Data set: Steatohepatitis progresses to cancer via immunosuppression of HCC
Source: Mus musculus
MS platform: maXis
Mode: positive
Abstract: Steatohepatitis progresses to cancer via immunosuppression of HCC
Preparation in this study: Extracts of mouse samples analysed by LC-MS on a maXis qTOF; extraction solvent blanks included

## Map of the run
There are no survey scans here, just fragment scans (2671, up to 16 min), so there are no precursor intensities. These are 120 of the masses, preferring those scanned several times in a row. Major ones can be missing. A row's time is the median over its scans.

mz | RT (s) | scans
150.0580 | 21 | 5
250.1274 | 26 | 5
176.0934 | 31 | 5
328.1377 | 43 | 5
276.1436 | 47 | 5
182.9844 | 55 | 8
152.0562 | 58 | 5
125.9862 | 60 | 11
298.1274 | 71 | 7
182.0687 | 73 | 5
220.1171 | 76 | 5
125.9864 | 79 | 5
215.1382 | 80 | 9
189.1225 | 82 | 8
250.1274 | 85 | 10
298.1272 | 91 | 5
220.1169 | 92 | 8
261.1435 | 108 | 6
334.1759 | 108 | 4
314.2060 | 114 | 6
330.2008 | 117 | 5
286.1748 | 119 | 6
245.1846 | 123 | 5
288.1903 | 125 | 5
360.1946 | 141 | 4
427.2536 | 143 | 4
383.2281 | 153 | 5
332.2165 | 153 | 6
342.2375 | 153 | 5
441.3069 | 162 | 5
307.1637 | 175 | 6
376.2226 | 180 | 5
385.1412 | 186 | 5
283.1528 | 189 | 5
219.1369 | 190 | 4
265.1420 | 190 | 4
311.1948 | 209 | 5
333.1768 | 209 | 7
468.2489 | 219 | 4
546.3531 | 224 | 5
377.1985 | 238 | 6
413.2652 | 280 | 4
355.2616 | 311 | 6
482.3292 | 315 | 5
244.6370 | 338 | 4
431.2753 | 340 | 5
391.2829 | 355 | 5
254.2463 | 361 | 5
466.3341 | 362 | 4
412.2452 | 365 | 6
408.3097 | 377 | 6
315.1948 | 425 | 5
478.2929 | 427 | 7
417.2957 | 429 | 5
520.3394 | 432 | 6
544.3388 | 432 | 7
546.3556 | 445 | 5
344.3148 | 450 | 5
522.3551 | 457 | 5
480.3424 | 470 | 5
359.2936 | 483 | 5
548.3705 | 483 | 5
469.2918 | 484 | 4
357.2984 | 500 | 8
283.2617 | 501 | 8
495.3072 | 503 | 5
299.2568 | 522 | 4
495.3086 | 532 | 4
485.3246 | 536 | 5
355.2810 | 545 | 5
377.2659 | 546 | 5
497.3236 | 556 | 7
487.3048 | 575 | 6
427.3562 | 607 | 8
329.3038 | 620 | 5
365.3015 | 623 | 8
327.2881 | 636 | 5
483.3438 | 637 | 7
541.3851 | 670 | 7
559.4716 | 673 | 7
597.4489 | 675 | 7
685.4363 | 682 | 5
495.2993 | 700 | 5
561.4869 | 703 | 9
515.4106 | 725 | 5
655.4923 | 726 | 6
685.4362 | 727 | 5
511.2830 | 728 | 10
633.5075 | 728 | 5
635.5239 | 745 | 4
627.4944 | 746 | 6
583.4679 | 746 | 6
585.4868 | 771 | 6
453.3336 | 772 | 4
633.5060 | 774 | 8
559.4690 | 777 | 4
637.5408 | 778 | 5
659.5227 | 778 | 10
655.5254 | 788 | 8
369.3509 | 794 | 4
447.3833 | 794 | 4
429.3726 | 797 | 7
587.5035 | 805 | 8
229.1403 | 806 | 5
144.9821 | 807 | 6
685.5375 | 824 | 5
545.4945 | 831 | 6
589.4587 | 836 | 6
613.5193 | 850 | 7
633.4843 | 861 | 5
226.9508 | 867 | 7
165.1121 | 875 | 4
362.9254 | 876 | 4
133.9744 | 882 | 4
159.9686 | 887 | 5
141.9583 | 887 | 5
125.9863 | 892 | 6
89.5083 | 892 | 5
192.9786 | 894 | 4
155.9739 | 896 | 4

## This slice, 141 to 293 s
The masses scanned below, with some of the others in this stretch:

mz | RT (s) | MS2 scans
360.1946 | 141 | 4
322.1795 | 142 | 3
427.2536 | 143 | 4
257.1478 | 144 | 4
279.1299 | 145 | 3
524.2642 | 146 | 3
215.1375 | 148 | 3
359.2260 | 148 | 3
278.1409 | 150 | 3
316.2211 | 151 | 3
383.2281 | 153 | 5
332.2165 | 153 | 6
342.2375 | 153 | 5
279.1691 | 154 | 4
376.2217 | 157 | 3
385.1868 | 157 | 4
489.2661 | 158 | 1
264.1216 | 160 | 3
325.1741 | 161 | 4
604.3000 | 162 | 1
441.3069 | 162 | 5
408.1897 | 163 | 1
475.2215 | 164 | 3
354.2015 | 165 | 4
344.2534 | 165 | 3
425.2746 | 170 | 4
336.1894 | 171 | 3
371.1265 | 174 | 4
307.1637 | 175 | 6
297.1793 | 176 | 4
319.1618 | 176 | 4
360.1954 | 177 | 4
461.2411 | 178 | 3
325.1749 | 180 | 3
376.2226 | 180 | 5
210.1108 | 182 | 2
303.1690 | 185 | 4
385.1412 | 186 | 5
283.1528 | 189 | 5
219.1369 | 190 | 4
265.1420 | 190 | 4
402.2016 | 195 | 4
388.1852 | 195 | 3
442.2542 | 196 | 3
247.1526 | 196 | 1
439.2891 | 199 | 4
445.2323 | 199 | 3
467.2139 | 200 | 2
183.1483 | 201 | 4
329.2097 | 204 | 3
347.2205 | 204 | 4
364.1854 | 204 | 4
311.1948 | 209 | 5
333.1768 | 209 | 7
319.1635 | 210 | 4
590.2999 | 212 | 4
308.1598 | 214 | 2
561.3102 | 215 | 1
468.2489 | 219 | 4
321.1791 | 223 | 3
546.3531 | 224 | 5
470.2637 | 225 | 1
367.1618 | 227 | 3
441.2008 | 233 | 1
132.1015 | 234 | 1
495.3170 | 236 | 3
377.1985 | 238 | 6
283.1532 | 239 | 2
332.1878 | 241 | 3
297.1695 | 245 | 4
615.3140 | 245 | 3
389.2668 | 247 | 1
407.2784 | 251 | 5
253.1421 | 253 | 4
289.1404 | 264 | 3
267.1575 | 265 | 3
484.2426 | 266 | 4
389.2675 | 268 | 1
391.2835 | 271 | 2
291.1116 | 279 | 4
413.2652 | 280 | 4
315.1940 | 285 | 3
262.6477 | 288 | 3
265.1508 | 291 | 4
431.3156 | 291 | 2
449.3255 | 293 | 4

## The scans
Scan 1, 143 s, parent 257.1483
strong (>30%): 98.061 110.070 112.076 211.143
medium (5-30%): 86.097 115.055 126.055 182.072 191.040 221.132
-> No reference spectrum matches. No formula scored well. Precursor loses CH2O2 to 211.143. Low-mass fragments fit 86.097 C5H12N+. Possible markers: 86.097 (leucine or isoleucine immonium).

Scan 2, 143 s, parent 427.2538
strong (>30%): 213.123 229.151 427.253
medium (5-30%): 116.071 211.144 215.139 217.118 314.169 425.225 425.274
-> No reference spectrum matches. No formula scored well. Low-mass fragments fit 116.071 C5H10NO2+.

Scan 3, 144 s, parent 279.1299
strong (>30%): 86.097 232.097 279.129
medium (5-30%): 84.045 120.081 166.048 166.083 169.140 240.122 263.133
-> Composition C12H20N2NaO4+; not identified further. Another ion of the same compound would help confirm this.

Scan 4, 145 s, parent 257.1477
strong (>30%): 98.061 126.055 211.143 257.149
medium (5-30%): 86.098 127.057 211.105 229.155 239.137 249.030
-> Ion C12H21N2O4+, likely [M+H]+ of C12H20N2O4; structure open. Likely class: Carboxylic acids and derivatives.
Possible structures for C12H20N2O4 [M+H]+ (probability):
  CCC(C)C(NC(=O)C1CCCN1C=O)C(=O)O (in silico) 0.09
  CCC(C)C(NC(=O)CN1CCCC1=O)C(=O)O 0.07
  CCC(C)C(NC(=O)C1CCC(=O)N1C)C(=O)O 0.05
  CC(C)CC(NC(=O)C1CCCN1C=O)C(=O)O (in silico) 0.03
  none of these 0.76
Peak formulas, by exact mass:
  m/z 86.098 C5H12N+
  m/z 98.061 C5H8NO+
  m/z 126.055 C6H8NO2+
  m/z 211.105 C10H15N2O3+
  m/z 211.143 C11H19N2O2+
  m/z 229.155 C11H21N2O3+
  m/z 239.137 C12H19N2O3+
  m/z 257.149 precursor

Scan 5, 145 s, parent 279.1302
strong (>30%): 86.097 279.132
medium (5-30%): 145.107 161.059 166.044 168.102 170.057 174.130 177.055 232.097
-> Appears at about the same time as scan 4, and together they fit one molecule, C12H20N2O4, as [M+H]+ there and [M+Na]+ here. That would make the ion C12H20N2NaO4+.
Peak formulas, by exact mass:
  m/z 86.097 C5H12N+
  m/z 161.059 C10H9O2+
  m/z 168.102 C9H14NO2+
  m/z 177.055 C10H9O3+
  m/z 279.132 precursor

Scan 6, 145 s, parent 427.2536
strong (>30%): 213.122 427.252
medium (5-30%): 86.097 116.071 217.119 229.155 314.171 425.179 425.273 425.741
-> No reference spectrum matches. No formula scored well. Low-mass fragments fit 116.071 C5H10NO2+, 86.097 C5H12N+. Possible markers: 86.097 (leucine or isoleucine immonium).

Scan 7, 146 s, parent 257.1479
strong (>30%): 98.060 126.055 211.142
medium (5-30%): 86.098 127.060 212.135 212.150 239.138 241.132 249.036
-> Ion C12H21N2O4+, likely [M+H]+ of C12H20N2O4; structure open. Likely class: Carboxylic acids and derivatives.
Possible structures for C12H20N2O4 [M+H]+ (probability):
  CCC(C)C(NC(=O)C1CCCN1C=O)C(=O)O (in silico) 0.09
  CCC(C)C(NC(=O)CN1CCCC1=O)C(=O)O 0.07
  CCC(C)C(NC(=O)C1CCC(=O)N1C)C(=O)O 0.05
  CC(C)CC(NC(=O)C1CCCN1C=O)C(=O)O (in silico) 0.03
  none of these 0.76
Peak formulas, by exact mass:
  m/z 86.098 C5H12N+
  m/z 98.060 C5H8NO+
  m/z 126.055 C6H8NO2+
  m/z 211.142 C11H19N2O2+
  m/z 239.138 C12H19N2O3+

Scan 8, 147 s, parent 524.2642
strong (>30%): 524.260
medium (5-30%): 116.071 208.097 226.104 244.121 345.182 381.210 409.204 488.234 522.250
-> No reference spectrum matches. No formula scored well. Low-mass fragments fit 116.071 C5H10NO2+.

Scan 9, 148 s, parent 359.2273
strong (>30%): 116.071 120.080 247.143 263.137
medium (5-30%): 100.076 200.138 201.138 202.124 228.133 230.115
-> Tentative composition C16H31N4O5+.
Peak formulas, by exact mass:
  m/z 100.076 C5H10NO+
  m/z 116.071 C5H10NO2+
  m/z 120.080 C8H10N+
  m/z 200.138 C9H18N3O2+
  m/z 201.138 C13H17N2+
  m/z 202.124 C13H16NO+
  m/z 228.133 C10H18N3O3+
  m/z 247.143 C14H19N2O2+

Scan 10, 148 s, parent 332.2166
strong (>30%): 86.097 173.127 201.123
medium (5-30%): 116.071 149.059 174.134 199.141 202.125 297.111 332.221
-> [M+H]+ of C15H29N3O5; a weak lead is Ser-Ile-Ile, CCC(C)C(NC(=O)C(NC(=O)C(N)CO)C(C)CC)C(=O)O or something close to it. Likely class: Carboxylic acids and derivatives.
Possible structures for C15H29N3O5 [M+H]+ (probability):
  Ser-Ile-Ile, CCC(C)C(NC(=O)C(NC(=O)C(N)CO)C(C)CC)C(=O)O 0.08
  Ser-Leu-Leu, CC(C)CC(NC(=O)C(CC(C)C)NC(=O)C(N)CO)C(=O)O 0.04
  Ser-Ile-Leu, CCC(C)C(NC(=O)C(N)CO)C(=O)NC(CC(C)C)C(=O)O 0.03
  none of these 0.85
Peak formulas, by exact mass:
  m/z 86.097 C5H12N+
  m/z 116.071 C5H10NO2+
  m/z 149.059 C9H9O2+
  m/z 173.127 C8H17N2O2+
  m/z 201.123 C9H17N2O3+

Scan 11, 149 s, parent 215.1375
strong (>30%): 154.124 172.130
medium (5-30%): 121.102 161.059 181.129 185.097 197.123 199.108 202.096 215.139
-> Composition C10H19N2O3+; not identified further. A better scan would help confirm this.

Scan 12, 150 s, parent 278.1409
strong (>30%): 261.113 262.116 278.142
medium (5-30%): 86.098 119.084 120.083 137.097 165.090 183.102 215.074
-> Tentatively dapi, N=C(N)c1ccc(-c2cc3ccc(C(=N)N)cc3[nH]2)cc1 (C16H15N5, [M+H]+).

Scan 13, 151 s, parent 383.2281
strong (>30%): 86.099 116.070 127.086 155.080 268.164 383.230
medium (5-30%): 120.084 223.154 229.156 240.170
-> Tentative composition C18H31N4O5+.
Possible structures for C18H30N4O5 [M+H]+ (probability):
  CCC(C)C(NC(=O)C1CCCN1C(=O)CN)C(=O)N1CCCC1C(=O)O 0.21
  CC(C)CC(NC(=O)C1CCCN1C(=O)CN)C(=O)N1CCCC1C(=O)O (in silico) 0.03
  none of these 0.76
Peak formulas, by exact mass:
  m/z 116.070 C5H10NO2+
  m/z 127.086 C6H11N2O+
  m/z 155.080 C7H11N2O2+
  m/z 240.170 C12H22N3O2+
  m/z 268.164 C13H22N3O3+
  m/z 383.230 precursor

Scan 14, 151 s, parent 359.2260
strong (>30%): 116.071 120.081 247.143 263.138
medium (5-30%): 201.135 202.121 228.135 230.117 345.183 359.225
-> Tentative composition C16H31N4O5+.
Peak formulas, by exact mass:
  m/z 116.071 C5H10NO2+
  m/z 120.081 C8H10N+
  m/z 201.135 C8H17N4O2+
  m/z 202.121 C13H16NO+
  m/z 228.135 C10H18N3O3+
  m/z 230.117 C14H16NO2+
  m/z 247.143 C14H19N2O2+
  m/z 263.138 C14H19N2O3+
  m/z 359.225 precursor

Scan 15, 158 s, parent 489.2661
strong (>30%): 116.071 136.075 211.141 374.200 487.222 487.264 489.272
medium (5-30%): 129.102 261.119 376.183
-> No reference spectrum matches. No formula scored well. Low-mass fragments fit 116.071 C5H10NO2+.

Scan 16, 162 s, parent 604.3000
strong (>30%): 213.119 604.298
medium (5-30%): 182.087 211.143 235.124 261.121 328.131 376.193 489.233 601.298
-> Tentative composition C29H42N5O9+. A better scan would help confirm this.
Possible structures for C29H41N5O9 [M+H]+ (probability):
  beta-casochemotide-1, CC(C)C(NC(=O)C1CCCN1C(=O)C(N)Cc1ccc(O)cc1)C(=O)NC(CCC(=O)O)C(=O)N1CCCC1C(=O)O 0.39
  none of these 0.61
Peak formulas, by exact mass:
  m/z 211.143 C11H19N2O2+
  m/z 213.119 C5H17N4O5+
  m/z 235.124 C16H15N2+
  m/z 489.233 C24H33N4O7+

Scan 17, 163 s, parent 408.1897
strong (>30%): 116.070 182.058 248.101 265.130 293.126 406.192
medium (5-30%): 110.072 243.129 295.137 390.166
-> Tentative composition C18H31KN3O5+. Another ion of the same compound would help confirm this.
Peak formulas, by exact mass:
  m/z 110.072 C5H8N3+
  m/z 116.070 C5H10NO2+
  m/z 248.101 C7H19KN3O4+
  m/z 265.130 C12H22KN2O2+
  m/z 293.126 C13H22KN2O3+

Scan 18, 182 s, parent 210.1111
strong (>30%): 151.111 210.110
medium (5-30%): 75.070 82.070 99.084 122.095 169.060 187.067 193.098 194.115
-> Tentative composition C11H16NO3+. A better scan would help confirm this.

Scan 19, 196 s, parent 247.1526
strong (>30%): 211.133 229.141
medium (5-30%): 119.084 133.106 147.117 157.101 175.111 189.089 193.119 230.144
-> Ion C12H23O5+, likely [M+H]+ of C12H22O5; structure open.
Peak formulas, by exact mass:
  m/z 119.084 C9H11+
  m/z 147.117 C11H15+
  m/z 157.101 C12H13+
  m/z 175.111 C12H15O+
  m/z 211.133 C12H19O3+
  m/z 229.141 C12H21O4+

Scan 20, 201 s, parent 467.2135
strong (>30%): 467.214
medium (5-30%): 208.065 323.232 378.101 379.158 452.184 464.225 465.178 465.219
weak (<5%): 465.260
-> Tentative composition C24H32N2NaO6+. Another ion of the same compound would help confirm this.

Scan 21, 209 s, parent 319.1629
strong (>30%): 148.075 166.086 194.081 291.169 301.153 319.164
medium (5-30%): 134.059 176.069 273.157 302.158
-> Ion C17H23N2O4+, likely [M+H]+ of C17H22N2O4; structure open.
Peak formulas, by exact mass:
  m/z 134.059 C8H8NO+
  m/z 148.075 C9H10NO+
  m/z 166.086 C9H12NO2+
  m/z 176.069 C10H10NO2+
  m/z 194.081 C10H12NO3+
  m/z 273.157 C16H21N2O2+
  m/z 291.169 C16H23N2O3+
  m/z 301.153 C17H21N2O3+
  m/z 319.164 precursor

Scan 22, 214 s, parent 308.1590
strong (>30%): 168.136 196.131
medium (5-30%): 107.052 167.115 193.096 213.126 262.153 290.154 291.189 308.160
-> Tentative composition C15H22N3O4+. A better scan would help confirm this.
Possible structures for C15H21N3O4 [M+H]+ (probability):
  O=C(O)c1cn(CC2CCC3CNC(C(=O)O)CC3C2)cn1 0.24
  none of these 0.76
Peak formulas, by exact mass:
  m/z 193.096 C10H13N2O2+
  m/z 262.153 C14H20N3O2+
  m/z 308.160 precursor

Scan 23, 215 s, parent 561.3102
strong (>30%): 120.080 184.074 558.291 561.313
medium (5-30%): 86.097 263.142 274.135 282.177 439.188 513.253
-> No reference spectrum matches. No formula scored well. Low-mass fragments fit 86.097 C5H12N+.

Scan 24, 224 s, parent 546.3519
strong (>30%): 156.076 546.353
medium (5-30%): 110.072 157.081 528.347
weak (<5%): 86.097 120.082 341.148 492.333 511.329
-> Ion C30H48N3O6+, likely [M+H]+ of C30H47N3O6; structure open. Likely class: Steroids and steroid derivatives.
Peak formulas, by exact mass:
  m/z 86.097 C5H12N+
  m/z 156.076 C6H10N3O2+
  m/z 492.333 C28H46NO6+
  m/z 528.347 C30H46N3O5+
  m/z 546.353 precursor

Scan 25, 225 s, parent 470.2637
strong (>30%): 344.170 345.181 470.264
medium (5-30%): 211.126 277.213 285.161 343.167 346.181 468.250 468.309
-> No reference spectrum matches. Ranked ion formulas (unconfirmed): C26H36N3O5+, score 0.14.

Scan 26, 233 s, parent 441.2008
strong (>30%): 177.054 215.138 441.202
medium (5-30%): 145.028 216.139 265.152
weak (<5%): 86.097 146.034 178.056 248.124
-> Diferuloyl putrescine, COc1cc(C=CC(=O)NCCCCNC(=O)C=Cc2ccc(O)c(OC)c2)ccc1O or a close isomer (C24H28N2O6, [M+H]+). Likely class: Cinnamic acids and derivatives.
Possible structures for C24H28N2O6 [M+H]+ (probability):
  Diferuloyl putrescine, COc1cc(C=CC(=O)NCCCCNC(=O)C=Cc2ccc(O)c(OC)c2)ccc1O 0.46
  COc1cc(C=CC(=O)N(CCCCN)C(=O)C=Cc2ccc(O)c(OC)c2)ccc1O 0.04
  none of these 0.50
Peak formulas, by exact mass:
  m/z 86.097 C5H12N+
  m/z 145.028 C9H5O2+
  m/z 177.054 C10H9O3+
  m/z 215.138 C10H19N2O3+
  m/z 265.152 C14H21N2O3+
  m/z 441.202 precursor

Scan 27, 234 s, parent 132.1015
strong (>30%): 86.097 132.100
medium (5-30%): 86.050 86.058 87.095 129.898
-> Ion C6H14NO2+, likely [M+H]+ of C6H13NO2; structure open. Likely class: Carboxylic acids and derivatives.
Possible structures for C6H13NO2 [M+H]+ (probability):
  Leucine, CC(C)CC(N)C(=O)O 0.24
  Isoleucine, CCC(C)C(N)C(=O)O 0.06
  none of these 0.70
Peak formulas, by exact mass:
  m/z 86.058 C4H8NO+
  m/z 86.097 C5H12N+
  m/z 132.100 precursor

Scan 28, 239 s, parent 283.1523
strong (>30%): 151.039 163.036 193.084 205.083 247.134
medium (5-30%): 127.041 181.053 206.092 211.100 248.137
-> Tentative composition C15H23O5+. A better scan would help confirm this.
Peak formulas, by exact mass:
  m/z 151.039 C8H7O3+
  m/z 193.084 C11H13O3+
  m/z 205.083 C12H13O3+
  m/z 247.134 C15H19O3+

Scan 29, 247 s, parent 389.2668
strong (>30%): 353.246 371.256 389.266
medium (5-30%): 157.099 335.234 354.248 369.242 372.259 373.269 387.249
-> Composition C24H37O4+; not identified further. Likely class: Steroids and steroid derivatives.
Peak formulas, by exact mass:
  m/z 157.099 C12H13+
  m/z 335.234 C24H31O+
  m/z 353.246 C24H33O2+
  m/z 371.256 C24H35O3+
  m/z 389.266 precursor

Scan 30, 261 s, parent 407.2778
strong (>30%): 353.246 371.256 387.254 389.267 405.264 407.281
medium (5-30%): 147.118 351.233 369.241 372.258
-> Composition C24H39O5+; not identified further. Likely class: Steroids and steroid derivatives.
Peak formulas, by exact mass:
  m/z 147.118 C11H15+
  m/z 353.246 C24H33O2+
  m/z 371.256 C24H35O3+
  m/z 389.267 C24H37O4+
  m/z 407.281 precursor

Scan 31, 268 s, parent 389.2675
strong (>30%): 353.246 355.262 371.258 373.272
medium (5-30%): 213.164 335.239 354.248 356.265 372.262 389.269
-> Composition C24H37O4+; not identified further. Likely class: Steroids and steroid derivatives. May be an in-source fragment.
Peak formulas, by exact mass:
  m/z 213.164 C16H21+
  m/z 335.239 C24H31O+
  m/z 353.246 C24H33O2+
  m/z 371.258 C24H35O3+
  m/z 389.269 precursor

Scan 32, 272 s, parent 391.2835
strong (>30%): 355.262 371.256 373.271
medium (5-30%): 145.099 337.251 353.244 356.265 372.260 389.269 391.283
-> Composition C24H39O4+; not identified further. Likely class: Steroids and steroid derivatives.
Peak formulas, by exact mass:
  m/z 145.099 C11H13+
  m/z 337.251 C24H33O+
  m/z 355.262 C24H35O2+
  m/z 373.271 C24H37O3+
  m/z 391.283 precursor

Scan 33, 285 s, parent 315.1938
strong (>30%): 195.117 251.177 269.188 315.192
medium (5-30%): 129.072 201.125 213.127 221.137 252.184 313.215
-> Ion C20H27O3+, likely [M+H]+ of C20H26O3; structure open.
Peak formulas, by exact mass:
  m/z 195.117 C15H15+
  m/z 201.125 C14H17O+
  m/z 213.127 C15H17O+
  m/z 251.177 C19H23+
  m/z 269.188 C19H25O+
  m/z 315.192 precursor

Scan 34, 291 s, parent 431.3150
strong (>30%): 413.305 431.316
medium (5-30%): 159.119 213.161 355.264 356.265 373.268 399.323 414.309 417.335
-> Composition C27H43O4+; not identified further.
Peak formulas, by exact mass:
  m/z 213.161 C16H21+
  m/z 355.264 C24H35O2+
  m/z 413.305 C27H41O3+
  m/z 431.316 precursor

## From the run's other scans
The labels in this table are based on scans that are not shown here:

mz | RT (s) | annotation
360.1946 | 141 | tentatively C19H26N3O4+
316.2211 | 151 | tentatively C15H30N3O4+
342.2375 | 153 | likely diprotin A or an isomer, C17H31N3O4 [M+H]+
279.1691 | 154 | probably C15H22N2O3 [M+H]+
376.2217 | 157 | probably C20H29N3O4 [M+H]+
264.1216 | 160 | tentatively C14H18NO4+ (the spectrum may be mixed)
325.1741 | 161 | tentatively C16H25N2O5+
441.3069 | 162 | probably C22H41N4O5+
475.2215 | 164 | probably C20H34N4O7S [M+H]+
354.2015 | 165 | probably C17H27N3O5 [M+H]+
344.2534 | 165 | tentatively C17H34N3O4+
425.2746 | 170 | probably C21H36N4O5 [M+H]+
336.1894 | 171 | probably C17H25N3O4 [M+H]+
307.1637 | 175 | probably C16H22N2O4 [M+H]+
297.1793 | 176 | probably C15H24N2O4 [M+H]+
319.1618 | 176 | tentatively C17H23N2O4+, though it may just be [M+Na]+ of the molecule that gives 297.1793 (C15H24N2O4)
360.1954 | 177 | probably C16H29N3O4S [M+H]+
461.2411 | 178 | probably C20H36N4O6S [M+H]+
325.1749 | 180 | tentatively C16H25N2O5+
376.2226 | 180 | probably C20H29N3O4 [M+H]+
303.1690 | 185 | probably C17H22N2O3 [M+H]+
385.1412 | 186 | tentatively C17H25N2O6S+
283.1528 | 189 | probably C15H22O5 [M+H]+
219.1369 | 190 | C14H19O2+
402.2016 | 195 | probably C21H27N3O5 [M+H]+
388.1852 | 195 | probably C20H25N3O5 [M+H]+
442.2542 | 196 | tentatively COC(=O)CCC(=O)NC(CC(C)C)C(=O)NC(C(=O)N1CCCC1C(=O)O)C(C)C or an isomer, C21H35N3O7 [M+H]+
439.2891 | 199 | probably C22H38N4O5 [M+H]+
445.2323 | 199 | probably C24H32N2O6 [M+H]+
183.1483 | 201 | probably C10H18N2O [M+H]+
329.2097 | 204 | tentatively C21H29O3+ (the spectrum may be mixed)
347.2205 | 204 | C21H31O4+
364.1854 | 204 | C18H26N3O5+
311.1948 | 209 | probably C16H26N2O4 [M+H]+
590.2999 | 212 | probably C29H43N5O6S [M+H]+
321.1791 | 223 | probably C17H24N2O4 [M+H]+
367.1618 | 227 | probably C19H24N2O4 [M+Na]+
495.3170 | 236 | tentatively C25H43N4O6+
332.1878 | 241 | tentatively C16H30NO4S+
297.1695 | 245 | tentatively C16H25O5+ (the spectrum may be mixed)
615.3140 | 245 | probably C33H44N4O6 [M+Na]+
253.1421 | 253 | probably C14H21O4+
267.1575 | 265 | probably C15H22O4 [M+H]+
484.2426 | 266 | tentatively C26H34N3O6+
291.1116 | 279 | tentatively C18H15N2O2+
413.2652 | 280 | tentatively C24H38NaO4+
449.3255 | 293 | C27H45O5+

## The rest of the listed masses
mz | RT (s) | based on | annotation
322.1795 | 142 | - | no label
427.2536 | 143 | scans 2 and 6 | no label
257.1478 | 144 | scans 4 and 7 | probably C12H20N2O4 [M+H]+
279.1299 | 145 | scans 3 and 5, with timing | probably [M+Na]+ of the molecule that gives 257.1478 (C12H20N2O4)
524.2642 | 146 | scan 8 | no label
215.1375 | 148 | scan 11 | probably C10H19N2O3+
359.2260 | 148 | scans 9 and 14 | tentatively C16H31N4O5+
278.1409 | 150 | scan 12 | tentatively dapi, C16H15N5 [M+H]+
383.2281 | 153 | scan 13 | tentatively C18H31N4O5+
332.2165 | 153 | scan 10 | tentatively Ser-Ile-Ile or an isomer, C15H29N3O5 [M+H]+
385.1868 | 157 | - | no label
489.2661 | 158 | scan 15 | no label
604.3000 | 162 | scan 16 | tentatively C29H42N5O9+
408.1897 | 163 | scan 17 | tentatively C18H31KN3O5+
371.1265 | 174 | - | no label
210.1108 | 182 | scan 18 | tentatively C11H16NO3+
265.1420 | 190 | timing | probably [M+H-H2O]+ of the molecule that gives 283.1528 (C15H22O5)
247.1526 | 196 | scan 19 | probably C12H22O5 [M+H]+
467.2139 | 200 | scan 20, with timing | probably [M+Na]+ of the molecule that gives 445.2323 (C24H32N2O6)
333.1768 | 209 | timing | probably [M+Na]+ of the molecule that gives 311.1948 (C16H26N2O4)
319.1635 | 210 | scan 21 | probably C17H22N2O4 [M+H]+
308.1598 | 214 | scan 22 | tentatively C15H22N3O4+
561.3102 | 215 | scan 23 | no label
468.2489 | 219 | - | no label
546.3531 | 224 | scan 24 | probably C30H47N3O6 [M+H]+
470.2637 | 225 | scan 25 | no label
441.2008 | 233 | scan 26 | Diferuloyl putrescine or an isomer, C24H28N2O6 [M+H]+
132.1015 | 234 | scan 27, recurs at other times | probably C6H13NO2 [M+H]+ (perhaps background, or a peak's tail)
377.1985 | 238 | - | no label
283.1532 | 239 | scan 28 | tentatively C15H23O5+
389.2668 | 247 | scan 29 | C24H37O4+
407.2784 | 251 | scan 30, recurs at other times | C24H39O5+ (perhaps background, or a peak's tail)
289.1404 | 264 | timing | probably [M+Na]+ of the molecule that gives 267.1575 (C15H22O4)
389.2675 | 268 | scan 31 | C24H37O4+
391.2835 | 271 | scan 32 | C24H39O4+
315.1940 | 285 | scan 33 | probably C20H26O3 [M+H]+
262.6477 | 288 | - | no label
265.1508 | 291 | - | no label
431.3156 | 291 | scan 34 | C27H43O4+

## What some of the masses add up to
- At 144 s, 2 masses probably come from one molecule, C12H20N2O4: 257.1478 [M+H]+ and 279.1299 [M+Na]+.
- At 189 s, 2 masses probably come from one molecule, C15H22O5: 283.1528 [M+H]+ and 265.1420 [M+H-H2O]+.
- At 199 s, 2 masses probably come from one molecule, C24H32N2O6: 445.2323 [M+H]+ and 467.2139 [M+Na]+.
- At 209 s, 2 masses probably come from one molecule, C16H26N2O4: 311.1948 [M+H]+ and 333.1768 [M+Na]+.
- At 265 s, 2 masses probably come from one molecule, C15H22O4: 267.1575 [M+H]+ and 289.1404 [M+Na]+.